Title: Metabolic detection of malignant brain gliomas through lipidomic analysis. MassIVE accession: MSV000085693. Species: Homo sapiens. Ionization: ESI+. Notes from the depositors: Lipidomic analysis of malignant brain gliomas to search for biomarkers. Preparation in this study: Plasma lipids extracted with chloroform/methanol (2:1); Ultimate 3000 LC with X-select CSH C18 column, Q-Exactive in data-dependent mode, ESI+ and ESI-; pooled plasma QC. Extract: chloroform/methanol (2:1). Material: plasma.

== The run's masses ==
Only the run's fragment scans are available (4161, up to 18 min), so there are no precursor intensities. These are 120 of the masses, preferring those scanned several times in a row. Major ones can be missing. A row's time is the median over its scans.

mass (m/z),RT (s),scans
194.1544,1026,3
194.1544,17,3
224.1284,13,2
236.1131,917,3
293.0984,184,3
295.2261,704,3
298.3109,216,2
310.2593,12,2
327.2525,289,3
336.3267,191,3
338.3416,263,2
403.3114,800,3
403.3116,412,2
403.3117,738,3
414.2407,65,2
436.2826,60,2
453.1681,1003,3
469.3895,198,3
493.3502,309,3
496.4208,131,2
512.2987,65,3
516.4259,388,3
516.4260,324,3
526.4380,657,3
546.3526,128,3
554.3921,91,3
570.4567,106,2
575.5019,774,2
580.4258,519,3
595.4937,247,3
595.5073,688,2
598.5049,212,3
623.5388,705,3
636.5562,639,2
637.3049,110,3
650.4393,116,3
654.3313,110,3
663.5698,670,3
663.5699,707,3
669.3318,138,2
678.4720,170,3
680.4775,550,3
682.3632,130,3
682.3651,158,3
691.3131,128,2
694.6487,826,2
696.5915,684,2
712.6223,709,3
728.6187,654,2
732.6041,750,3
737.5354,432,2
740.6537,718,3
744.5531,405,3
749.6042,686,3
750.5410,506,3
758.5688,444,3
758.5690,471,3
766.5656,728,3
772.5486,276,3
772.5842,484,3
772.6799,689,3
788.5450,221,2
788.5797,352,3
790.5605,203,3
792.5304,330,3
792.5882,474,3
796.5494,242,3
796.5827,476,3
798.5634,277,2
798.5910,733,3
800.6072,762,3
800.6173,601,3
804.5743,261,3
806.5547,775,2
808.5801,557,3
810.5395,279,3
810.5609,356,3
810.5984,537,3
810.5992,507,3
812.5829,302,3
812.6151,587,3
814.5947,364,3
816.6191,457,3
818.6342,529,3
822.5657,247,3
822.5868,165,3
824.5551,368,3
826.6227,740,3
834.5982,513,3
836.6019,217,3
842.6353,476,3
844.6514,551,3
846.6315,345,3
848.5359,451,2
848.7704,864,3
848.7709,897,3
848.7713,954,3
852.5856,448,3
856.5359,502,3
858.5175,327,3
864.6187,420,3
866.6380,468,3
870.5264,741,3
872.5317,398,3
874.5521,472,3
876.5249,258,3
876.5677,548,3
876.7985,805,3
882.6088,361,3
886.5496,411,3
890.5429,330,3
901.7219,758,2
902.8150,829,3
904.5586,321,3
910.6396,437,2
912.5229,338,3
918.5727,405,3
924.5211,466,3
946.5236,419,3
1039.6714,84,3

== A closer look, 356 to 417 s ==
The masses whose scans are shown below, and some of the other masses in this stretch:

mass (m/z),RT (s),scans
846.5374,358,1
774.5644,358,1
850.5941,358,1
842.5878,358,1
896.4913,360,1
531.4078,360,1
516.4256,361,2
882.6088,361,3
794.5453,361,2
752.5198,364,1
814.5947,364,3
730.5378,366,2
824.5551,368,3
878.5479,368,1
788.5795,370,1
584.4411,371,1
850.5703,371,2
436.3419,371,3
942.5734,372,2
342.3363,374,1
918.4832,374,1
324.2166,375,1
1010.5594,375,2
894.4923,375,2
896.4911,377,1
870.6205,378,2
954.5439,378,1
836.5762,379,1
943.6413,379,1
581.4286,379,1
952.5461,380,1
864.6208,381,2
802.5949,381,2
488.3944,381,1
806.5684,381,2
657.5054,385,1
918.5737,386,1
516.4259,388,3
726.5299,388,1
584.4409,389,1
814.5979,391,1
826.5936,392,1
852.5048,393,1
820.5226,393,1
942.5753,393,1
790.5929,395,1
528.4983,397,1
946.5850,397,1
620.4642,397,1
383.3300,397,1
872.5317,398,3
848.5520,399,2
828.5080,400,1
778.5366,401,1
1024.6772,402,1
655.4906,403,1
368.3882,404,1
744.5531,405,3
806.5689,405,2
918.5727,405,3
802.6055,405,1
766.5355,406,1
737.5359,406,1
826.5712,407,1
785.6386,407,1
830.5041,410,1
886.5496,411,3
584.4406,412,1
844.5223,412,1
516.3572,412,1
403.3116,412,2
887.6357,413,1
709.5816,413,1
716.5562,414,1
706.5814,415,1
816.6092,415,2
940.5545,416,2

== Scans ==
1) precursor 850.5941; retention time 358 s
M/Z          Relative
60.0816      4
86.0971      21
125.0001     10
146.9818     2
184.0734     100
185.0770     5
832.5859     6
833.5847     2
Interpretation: A weak lead: PC 40:6;O, C48H84NO9P, [M+H]+. Estimated probability 0.68.
Annotated peaks:
  86.0971 C5H12N+
  125.0001 C2H6O4P+
  832.5859 C48H83NO8P+

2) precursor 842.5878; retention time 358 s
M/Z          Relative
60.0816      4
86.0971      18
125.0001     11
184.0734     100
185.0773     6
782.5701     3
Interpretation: A weak lead: PC 38:4;O2, C46H84NO10P, [M+H]+. Estimated probability 0.68.
Annotated peaks:
  86.0971 C5H12N+
  125.0001 C2H6O4P+

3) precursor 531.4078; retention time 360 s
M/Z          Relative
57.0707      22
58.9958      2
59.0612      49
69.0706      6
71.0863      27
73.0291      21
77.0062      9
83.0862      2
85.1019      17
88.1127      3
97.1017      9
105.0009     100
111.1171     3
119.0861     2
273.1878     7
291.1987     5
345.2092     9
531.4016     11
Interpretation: Likely CCCCCCCCCCCCOC(=O)CCSCCC(=O)OCCCCCCC(O)CCCCC or a close isomer (C30H58O5S, [M+H]+). Estimated probability 0.84. Class: Carboxylic acids and derivatives.
Annotated peaks:
  57.0707 C4H9+
  69.0706 C5H9+
  71.0863 C5H11+
  73.0291 C3H5O2+
  77.0062 C2H5OS+
  85.1019 C6H13+
  97.1017 C7H13+
  105.0009 C3H5O2S+
  345.2092 C18H33O4S+

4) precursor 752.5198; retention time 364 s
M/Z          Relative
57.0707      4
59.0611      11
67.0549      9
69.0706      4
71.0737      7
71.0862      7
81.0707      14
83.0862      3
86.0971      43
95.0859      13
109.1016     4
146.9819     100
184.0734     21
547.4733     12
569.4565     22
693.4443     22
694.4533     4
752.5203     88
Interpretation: Likely formula C40H76NO8P ([M+Na]+, ion C40H76NNaO8P+). Estimated probability 0.88. Class: Glycerophospholipids.
Annotated peaks:
  67.0549 C5H7+
  71.0862 C5H11+
  81.0707 C6H9+
  86.0971 C5H12N+
  95.0859 C7H11+
  146.9819 C2H5NaO4P+
  693.4443 C37H67NaO8P+
  752.5203 C40H76NNaO8P+ (precursor)

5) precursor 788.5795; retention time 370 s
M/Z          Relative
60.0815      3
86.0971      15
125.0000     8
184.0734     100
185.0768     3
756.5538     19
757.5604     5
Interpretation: Best ion formula, uncertain: C43H83NO9P+.
Annotated peaks:
  86.0971 C5H12N+
  125.0000 C2H6O4P+
  756.5538 C42H79NO8P+

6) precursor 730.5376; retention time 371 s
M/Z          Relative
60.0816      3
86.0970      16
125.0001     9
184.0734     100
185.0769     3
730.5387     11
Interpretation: Appears at about the same time as scan 4, and the two masses fit one molecule, C40H76NO8P, as [M+Na]+ there and [M+H]+ here. phosphatidylcholine; PC 32:2; C40H76NO8P; [M+H]+.
Annotated peaks:
  86.0970 C5H12N+
  125.0001 C2H6O4P+
  730.5387 C40H77NO8P+ (precursor)

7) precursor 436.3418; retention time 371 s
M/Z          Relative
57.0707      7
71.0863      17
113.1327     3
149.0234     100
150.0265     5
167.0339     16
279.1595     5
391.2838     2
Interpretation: Likely formula C26H42O4 ([M+NH4]+, ion C26H46NO4+). Estimated probability 0.93. Class: Benzene and substituted derivatives.
Annotated peaks:
  57.0707 C4H9+
  71.0863 C5H11+
  149.0234 C8H5O3+
  167.0339 C8H7O4+
  279.1595 C16H23O4+
Candidates for C26H42O4 [M+NH4]+, with the chance of each:
  0.11 Dinonyl phthalate, CCCCCCCCCOC(=O)c1ccccc1C(=O)OCCCCCCCCC
  0.05 Octyl decyl phthalate, CCCCCCCCCCOC(=O)c1ccccc1C(=O)OCCCCCCCC
  0.04 1-O-heptyl 2-O-undecyl benzene-1,2-dicarboxylate, CCCCCCCCCCCOC(=O)c1ccccc1C(=O)OCCCCCCC
  0.03 bis(2-ethylheptyl) benzene-1,2-dicarboxylate, CCCCCC(CC)COC(=O)c1ccccc1C(=O)OCC(CC)CCCCC
  0.77 something else

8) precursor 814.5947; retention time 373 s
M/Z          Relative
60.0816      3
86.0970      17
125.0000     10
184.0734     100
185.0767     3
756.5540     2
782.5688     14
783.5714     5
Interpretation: Precursor loses CH4O to 782.5688. Fragments with one fitting formula: 86.0970 C5H12N+.

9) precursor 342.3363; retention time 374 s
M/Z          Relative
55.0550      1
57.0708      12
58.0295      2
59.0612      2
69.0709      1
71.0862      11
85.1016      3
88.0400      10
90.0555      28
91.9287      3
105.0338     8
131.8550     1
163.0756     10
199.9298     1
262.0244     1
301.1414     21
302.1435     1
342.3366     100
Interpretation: Likely formula C21H43NO2 ([M+H]+, ion C21H44NO2+). Estimated probability 0.82.
Annotated peaks:
  55.0550 C4H7+
  57.0708 C4H9+
  58.0295 C2H4NO+
  69.0709 C5H9+
  71.0862 C5H11+
  85.1016 C6H13+
  88.0400 C3H6NO2+
  90.0555 C3H8NO2+
  342.3366 C21H44NO2+ (precursor)

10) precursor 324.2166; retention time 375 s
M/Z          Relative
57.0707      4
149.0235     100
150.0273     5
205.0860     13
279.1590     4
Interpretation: [M+NH4]+ of C18H26O4; a weak lead is 2-O-(3-methylbutyl) 1-O-pentyl benzene-1,2-dicarboxylate, CCCCCOC(=O)c1ccccc1C(=O)OCCC(C)C or something close to it. Estimated probability 0.51. Class: Benzene and substituted derivatives.
Annotated peaks:
  149.0235 C8H5O3+

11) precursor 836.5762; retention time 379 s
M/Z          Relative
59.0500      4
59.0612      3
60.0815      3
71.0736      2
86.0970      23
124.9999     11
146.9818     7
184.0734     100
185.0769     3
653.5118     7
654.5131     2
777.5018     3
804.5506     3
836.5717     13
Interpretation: Best ion formula, uncertain: C47H83NO9P+.
Annotated peaks:
  86.0970 C5H12N+
  124.9999 C2H6O4P+

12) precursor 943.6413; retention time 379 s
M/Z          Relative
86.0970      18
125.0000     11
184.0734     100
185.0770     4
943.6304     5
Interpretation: Best ion formula, uncertain: C50H92N2O12P+. Estimated probability 0.60.
Annotated peaks:
  86.0970 C5H12N+
  125.0000 C2H6O4P+

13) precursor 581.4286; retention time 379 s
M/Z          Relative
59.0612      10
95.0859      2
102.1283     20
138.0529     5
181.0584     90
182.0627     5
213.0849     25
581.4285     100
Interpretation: Fragments with one fitting formula: 102.1283 C6H16N+, 59.0612 C2H7N2+.

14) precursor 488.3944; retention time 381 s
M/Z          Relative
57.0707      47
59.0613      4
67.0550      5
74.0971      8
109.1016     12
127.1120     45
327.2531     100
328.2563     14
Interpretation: Best ion formula, uncertain: C27H54NO6+.
Annotated peaks:
  57.0707 C4H9+
  67.0550 C5H7+
  109.1016 C8H13+
  127.1120 C8H15O+
  327.2531 C19H35O4+

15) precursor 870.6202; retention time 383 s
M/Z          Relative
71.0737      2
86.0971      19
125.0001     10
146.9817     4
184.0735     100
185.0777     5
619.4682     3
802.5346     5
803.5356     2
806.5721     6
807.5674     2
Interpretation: Probably PC 40:4;O2, C48H88NO10P, as [M+H]+. Estimated probability 0.89.
Annotated peaks:
  86.0971 C5H12N+
  125.0001 C2H6O4P+
  806.5721 C46H81NO8P+

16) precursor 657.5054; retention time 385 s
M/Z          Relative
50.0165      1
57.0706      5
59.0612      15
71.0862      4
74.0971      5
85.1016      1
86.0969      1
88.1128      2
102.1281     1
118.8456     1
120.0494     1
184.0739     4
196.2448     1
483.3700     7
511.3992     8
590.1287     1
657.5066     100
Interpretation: Ion formula C39H70NaO6+; adduct and structure open. This ion alone may not settle the call. Estimated probability 0.92.
Annotated peaks:
  57.0706 C4H9+
  71.0862 C5H11+
  85.1016 C6H13+
  657.5066 C39H70NaO6+ (precursor)

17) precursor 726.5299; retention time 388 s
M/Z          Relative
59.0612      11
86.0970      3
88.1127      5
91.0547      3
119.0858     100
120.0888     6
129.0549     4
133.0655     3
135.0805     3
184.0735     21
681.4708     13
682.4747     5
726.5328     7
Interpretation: Fragments with one fitting formula: 119.0858 C9H11+, 59.0612 C2H7N2+.

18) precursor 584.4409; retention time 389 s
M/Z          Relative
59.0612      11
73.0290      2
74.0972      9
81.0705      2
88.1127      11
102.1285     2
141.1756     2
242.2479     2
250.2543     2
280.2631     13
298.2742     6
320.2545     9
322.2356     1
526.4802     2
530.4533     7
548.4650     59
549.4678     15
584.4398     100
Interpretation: Precursor loses HCl to 548.4650. Fragments with one fitting formula: 88.1127 C5H14N+, 74.0972 C4H12N+, 59.0612 C2H7N2+.

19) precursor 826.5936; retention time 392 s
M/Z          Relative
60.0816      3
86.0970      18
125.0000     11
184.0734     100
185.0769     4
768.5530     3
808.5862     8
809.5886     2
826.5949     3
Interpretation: Likely formula C46H84NO9P ([M+H]+, ion C46H85NO9P+). Estimated probability 0.86. Class: Glycerophospholipids.
Annotated peaks:
  86.0970 C5H12N+
  125.0000 C2H6O4P+
  808.5862 C46H83NO8P+
  826.5949 C46H85NO9P+ (precursor)

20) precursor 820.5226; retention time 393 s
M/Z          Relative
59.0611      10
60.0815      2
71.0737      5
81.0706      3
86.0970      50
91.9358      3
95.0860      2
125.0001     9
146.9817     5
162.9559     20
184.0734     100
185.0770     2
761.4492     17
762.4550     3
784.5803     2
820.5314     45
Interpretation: Precursor loses C3H9N to 761.4492. Fragments with one fitting formula: 86.0970 C5H12N+, 59.0611 C2H7N2+.

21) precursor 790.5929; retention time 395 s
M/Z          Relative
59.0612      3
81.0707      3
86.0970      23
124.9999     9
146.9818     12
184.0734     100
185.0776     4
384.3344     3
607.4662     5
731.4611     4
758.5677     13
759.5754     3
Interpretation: Precursor loses CH4O to 758.5677. Fragments with one fitting formula: 86.0970 C5H12N+.

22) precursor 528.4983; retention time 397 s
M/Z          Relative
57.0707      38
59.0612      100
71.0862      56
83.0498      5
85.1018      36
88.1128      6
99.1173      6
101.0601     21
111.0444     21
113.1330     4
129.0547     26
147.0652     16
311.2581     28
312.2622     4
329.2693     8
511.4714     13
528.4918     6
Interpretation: Likely formula C32H62O4 ([M+NH4]+, ion C32H66NO4+). Estimated probability 0.91. Class: Fatty Acyls.
Annotated peaks:
  57.0707 C4H9+
  71.0862 C5H11+
  83.0498 C5H7O+
  85.1018 C6H13+
  99.1173 C7H15+
  101.0601 C5H9O2+
  111.0444 C6H7O2+
  113.1330 C8H17+
  129.0547 C6H9O3+
  147.0652 C6H11O4+
  329.2693 C19H37O4+
  511.4714 C32H63O4+
Candidates for C32H62O4 [M+NH4]+, with the chance of each:
  0.16 bis(11-methyldodecyl) hexanedioate, CC(C)CCCCCCCCCCOC(=O)CCCCC(=O)OCCCCCCCCCCC(C)C
  0.12 ditridecyl hexanedioate, CCCCCCCCCCCCCOC(=O)CCCCC(=O)OCCCCCCCCCCCCC
  0.72 something else

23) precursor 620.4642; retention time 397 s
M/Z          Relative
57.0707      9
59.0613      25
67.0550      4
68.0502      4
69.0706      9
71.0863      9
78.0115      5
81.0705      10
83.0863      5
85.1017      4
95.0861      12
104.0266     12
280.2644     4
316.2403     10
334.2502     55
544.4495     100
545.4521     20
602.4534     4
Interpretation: Fragments with one fitting formula: 95.0861 C7H11+, 83.0863 C6H11+, 81.0705 C6H9+, 71.0863 C5H11+, 69.0706 C5H9+, 59.0613 C2H7N2+, 57.0707 C4H9+. Candidate ion formulas, none certain: C35H62N3O6+ 0.44.

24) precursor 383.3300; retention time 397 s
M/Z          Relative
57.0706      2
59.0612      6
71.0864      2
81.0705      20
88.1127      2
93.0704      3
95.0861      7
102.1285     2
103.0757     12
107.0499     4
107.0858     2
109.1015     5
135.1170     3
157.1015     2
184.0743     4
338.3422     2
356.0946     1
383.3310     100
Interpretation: Best ion formula, uncertain: C27H43O+. A better scan would help confirm this. Estimated probability 0.86.
Annotated peaks:
  57.0706 C4H9+
  71.0864 C5H11+
  81.0705 C6H9+
  93.0704 C7H9+
  95.0861 C7H11+
  107.0499 C7H7O+
  107.0858 C8H11+
  109.1015 C8H13+
  135.1170 C10H15+
  157.1015 C12H13+
  383.3310 C27H43O+ (precursor)

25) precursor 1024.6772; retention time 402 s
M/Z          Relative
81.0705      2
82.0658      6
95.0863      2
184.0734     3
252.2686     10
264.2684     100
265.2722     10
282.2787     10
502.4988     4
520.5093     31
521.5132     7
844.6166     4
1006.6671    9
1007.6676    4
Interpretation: Likely formula C52H97NO18 ([M+H]+, ion C52H98NO18+). Estimated probability 0.98. Class: Sphingolipids.
Annotated peaks:
  82.0658 C5H8N+
  252.2686 C17H34N+
  264.2684 C18H34N+
  282.2787 C18H36NO+
  844.6166 C46H86NO12+
  1006.6671 C52H96NO17+
Candidates for C52H97NO18 [M+H]+, with the chance of each:
  0.29 CCCCCCCCCCCCCC=CC(O)C(COC1OC(CO)C(OC2OC(CO)C(OC3OC(CO)C(O)C(O)C3O)C(O)C2O)C(O)C1O)NC(=O)CCCCCCCCCCCCCCC
  0.09 iGb3Cer d18:1/16:0, CCCCCCCCCCCCCC=CC(O)C(COC1OC(CO)C(OC2OC(CO)C(O)C(OC3OC(CO)C(O)C(O)C3O)C2O)C(O)C1O)NC(=O)CCCCCCCCCCCCCCC
  0.05 CCCCCCCCCCCCCC=CC(O)C(COC1OC(COC2OC(COC3OC(CO)C(O)C(O)C3O)C(O)C(O)C2O)C(O)C(O)C1O)NC(=O)CCCCCCCCCCCCCCC
  0.57 something else

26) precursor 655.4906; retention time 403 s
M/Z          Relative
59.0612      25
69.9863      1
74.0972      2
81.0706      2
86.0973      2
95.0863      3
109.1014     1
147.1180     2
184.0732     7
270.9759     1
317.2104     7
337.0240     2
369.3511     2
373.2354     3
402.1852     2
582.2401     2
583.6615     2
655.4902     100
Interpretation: Best ion formula, uncertain: C39H68NaO6+.

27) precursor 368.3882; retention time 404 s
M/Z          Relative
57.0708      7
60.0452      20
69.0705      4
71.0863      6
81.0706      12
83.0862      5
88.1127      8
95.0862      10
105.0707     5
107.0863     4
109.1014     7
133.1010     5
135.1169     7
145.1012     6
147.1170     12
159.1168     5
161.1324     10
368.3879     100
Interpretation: Likely formula C24H49NO ([M+H]+, ion C24H50NO+). Estimated probability 0.85.
Annotated peaks:
  57.0708 C4H9+
  60.0452 C2H6NO+
  69.0705 C5H9+
  71.0863 C5H11+
  81.0706 C6H9+
  83.0862 C6H11+
  88.1127 C5H14N+
  95.0862 C7H11+
  107.0863 C8H11+
  109.1014 C8H13+
  135.1169 C10H15+
  368.3879 C24H50NO+ (precursor)
Candidates for C24H49NO [M+H]+, with the chance of each:
  0.15 N-docosylacetamide, CCCCCCCCCCCCCCCCCCCCCCNC(C)=O
  0.85 something else

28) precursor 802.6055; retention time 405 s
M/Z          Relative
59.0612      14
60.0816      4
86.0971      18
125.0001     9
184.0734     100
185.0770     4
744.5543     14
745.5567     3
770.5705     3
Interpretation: Fragments with one fitting formula: 86.0971 C5H12N+, 59.0612 C2H7N2+.

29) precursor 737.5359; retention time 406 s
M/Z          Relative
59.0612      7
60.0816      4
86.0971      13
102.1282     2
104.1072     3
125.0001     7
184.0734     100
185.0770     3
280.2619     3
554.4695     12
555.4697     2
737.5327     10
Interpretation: Fragments with one fitting formula: 86.0971 C5H12N+, 59.0612 C2H7N2+.

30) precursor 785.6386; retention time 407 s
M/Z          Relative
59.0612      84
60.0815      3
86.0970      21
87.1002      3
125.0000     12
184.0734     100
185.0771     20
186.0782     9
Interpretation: Fragments with one fitting formula: 86.0970 C5H12N+, 59.0612 C2H7N2+.

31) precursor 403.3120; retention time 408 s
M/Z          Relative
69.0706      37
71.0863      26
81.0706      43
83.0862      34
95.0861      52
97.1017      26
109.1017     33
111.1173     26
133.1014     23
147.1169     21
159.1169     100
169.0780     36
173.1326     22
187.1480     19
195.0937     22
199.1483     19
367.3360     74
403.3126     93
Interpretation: Precursor loses HCl to 367.3360. Fragments with one fitting formula: 133.1014 C10H13+, 111.1173 C8H15+, 109.1017 C8H13+, 97.1017 C7H13+, 95.0861 C7H11+, 83.0862 C6H11+, 81.0706 C6H9+, 71.0863 C5H11+, 69.0706 C5H9+.

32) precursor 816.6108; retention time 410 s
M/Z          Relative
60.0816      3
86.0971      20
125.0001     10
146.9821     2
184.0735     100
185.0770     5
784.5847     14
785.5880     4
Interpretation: Best ion formula, uncertain: C45H87NO9P+.
Annotated peaks:
  86.0971 C5H12N+
  125.0001 C2H6O4P+
  784.5847 C44H83NO8P+

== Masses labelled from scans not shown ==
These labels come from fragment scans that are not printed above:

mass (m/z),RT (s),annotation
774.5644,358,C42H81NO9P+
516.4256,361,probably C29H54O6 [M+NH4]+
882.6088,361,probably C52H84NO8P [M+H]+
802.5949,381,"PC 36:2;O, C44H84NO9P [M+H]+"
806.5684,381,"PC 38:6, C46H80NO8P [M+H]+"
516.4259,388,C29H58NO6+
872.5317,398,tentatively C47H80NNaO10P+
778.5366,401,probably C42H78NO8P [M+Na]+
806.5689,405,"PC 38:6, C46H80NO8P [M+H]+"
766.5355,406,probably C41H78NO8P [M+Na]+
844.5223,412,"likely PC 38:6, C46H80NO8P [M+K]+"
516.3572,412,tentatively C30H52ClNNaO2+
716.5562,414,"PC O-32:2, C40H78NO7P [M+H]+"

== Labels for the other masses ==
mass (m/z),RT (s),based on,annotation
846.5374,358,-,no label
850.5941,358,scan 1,"tentatively PC 40:6;O, C48H84NO9P [M+H]+"
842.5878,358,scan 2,"tentatively PC 38:4;O2, C46H84NO10P [M+H]+"
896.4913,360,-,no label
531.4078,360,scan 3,"likely CCCCCCCCCCCCOC(=O)CCSCCC(=O)OCCCCCCC(O)CCCCC or an isomer, C30H58O5S [M+H]+, usually a lab contaminant"
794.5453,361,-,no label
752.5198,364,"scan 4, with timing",probably [M+Na]+ of the molecule that gives 730.5378 (PC 32:2)
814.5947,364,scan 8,no label
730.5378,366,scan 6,"PC 32:2, C40H76NO8P [M+H]+"
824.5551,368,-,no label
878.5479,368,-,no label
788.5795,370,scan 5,tentatively C43H83NO9P+
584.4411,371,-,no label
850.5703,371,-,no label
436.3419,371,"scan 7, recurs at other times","probably C26H42O4 [M+NH4]+ (perhaps background, or a peak's tail)"
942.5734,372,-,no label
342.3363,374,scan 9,probably C21H43NO2 [M+H]+
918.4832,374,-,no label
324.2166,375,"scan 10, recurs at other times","tentatively 2-O-(3-methylbutyl) 1-O-pentyl benzene-1,2-dicarboxylate or an isomer, C18H26O4 [M+NH4]+, usually a lab contaminant (perhaps background, or a peak's tail)"
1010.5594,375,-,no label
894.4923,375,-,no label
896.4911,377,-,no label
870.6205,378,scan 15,"likely PC 40:4;O2, C48H88NO10P [M+H]+"
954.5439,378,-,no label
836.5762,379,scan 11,tentatively C47H83NO9P+
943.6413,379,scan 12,tentatively C50H92N2O12P+
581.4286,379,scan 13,no label
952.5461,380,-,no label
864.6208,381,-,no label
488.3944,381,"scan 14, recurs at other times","tentatively C27H54NO6+ (perhaps background, or a peak's tail)"
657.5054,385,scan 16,probably C39H70NaO6+
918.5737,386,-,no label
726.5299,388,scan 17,no label
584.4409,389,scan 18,no label
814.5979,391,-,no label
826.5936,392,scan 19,probably C46H84NO9P [M+H]+
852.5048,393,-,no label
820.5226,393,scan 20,no label
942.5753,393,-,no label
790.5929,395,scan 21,no label
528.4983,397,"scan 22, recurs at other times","probably C32H62O4 [M+NH4]+ (perhaps background, or a peak's tail)"
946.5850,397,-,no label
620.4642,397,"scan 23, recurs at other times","no label (perhaps background, or a peak's tail)"
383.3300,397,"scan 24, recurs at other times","tentatively C27H43O+ (perhaps background, or a peak's tail)"
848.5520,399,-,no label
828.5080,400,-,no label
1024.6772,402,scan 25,probably C52H97NO18 [M+H]+
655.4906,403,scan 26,tentatively C39H68NaO6+
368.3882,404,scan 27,probably C24H49NO [M+H]+
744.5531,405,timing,probably [M+H]+ of the molecule that gives 766.5355 (C41H78NO8P)
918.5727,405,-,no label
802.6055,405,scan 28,no label
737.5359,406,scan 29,no label
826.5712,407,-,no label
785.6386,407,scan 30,no label
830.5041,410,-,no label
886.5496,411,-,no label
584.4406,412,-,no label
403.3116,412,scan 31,no label
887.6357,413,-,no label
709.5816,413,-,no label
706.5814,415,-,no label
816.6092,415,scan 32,tentatively C45H87NO9P+
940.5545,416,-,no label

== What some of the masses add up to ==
- At 366 s, 2 masses probably come from one molecule, PC 32:2 (C40H76NO8P): 730.5378 [M+H]+ and 752.5198 [M+Na]+.
- At 406 s, 2 masses probably come from one molecule, C41H78NO8P: 766.5355 [M+Na]+ and 744.5531 [M+H]+.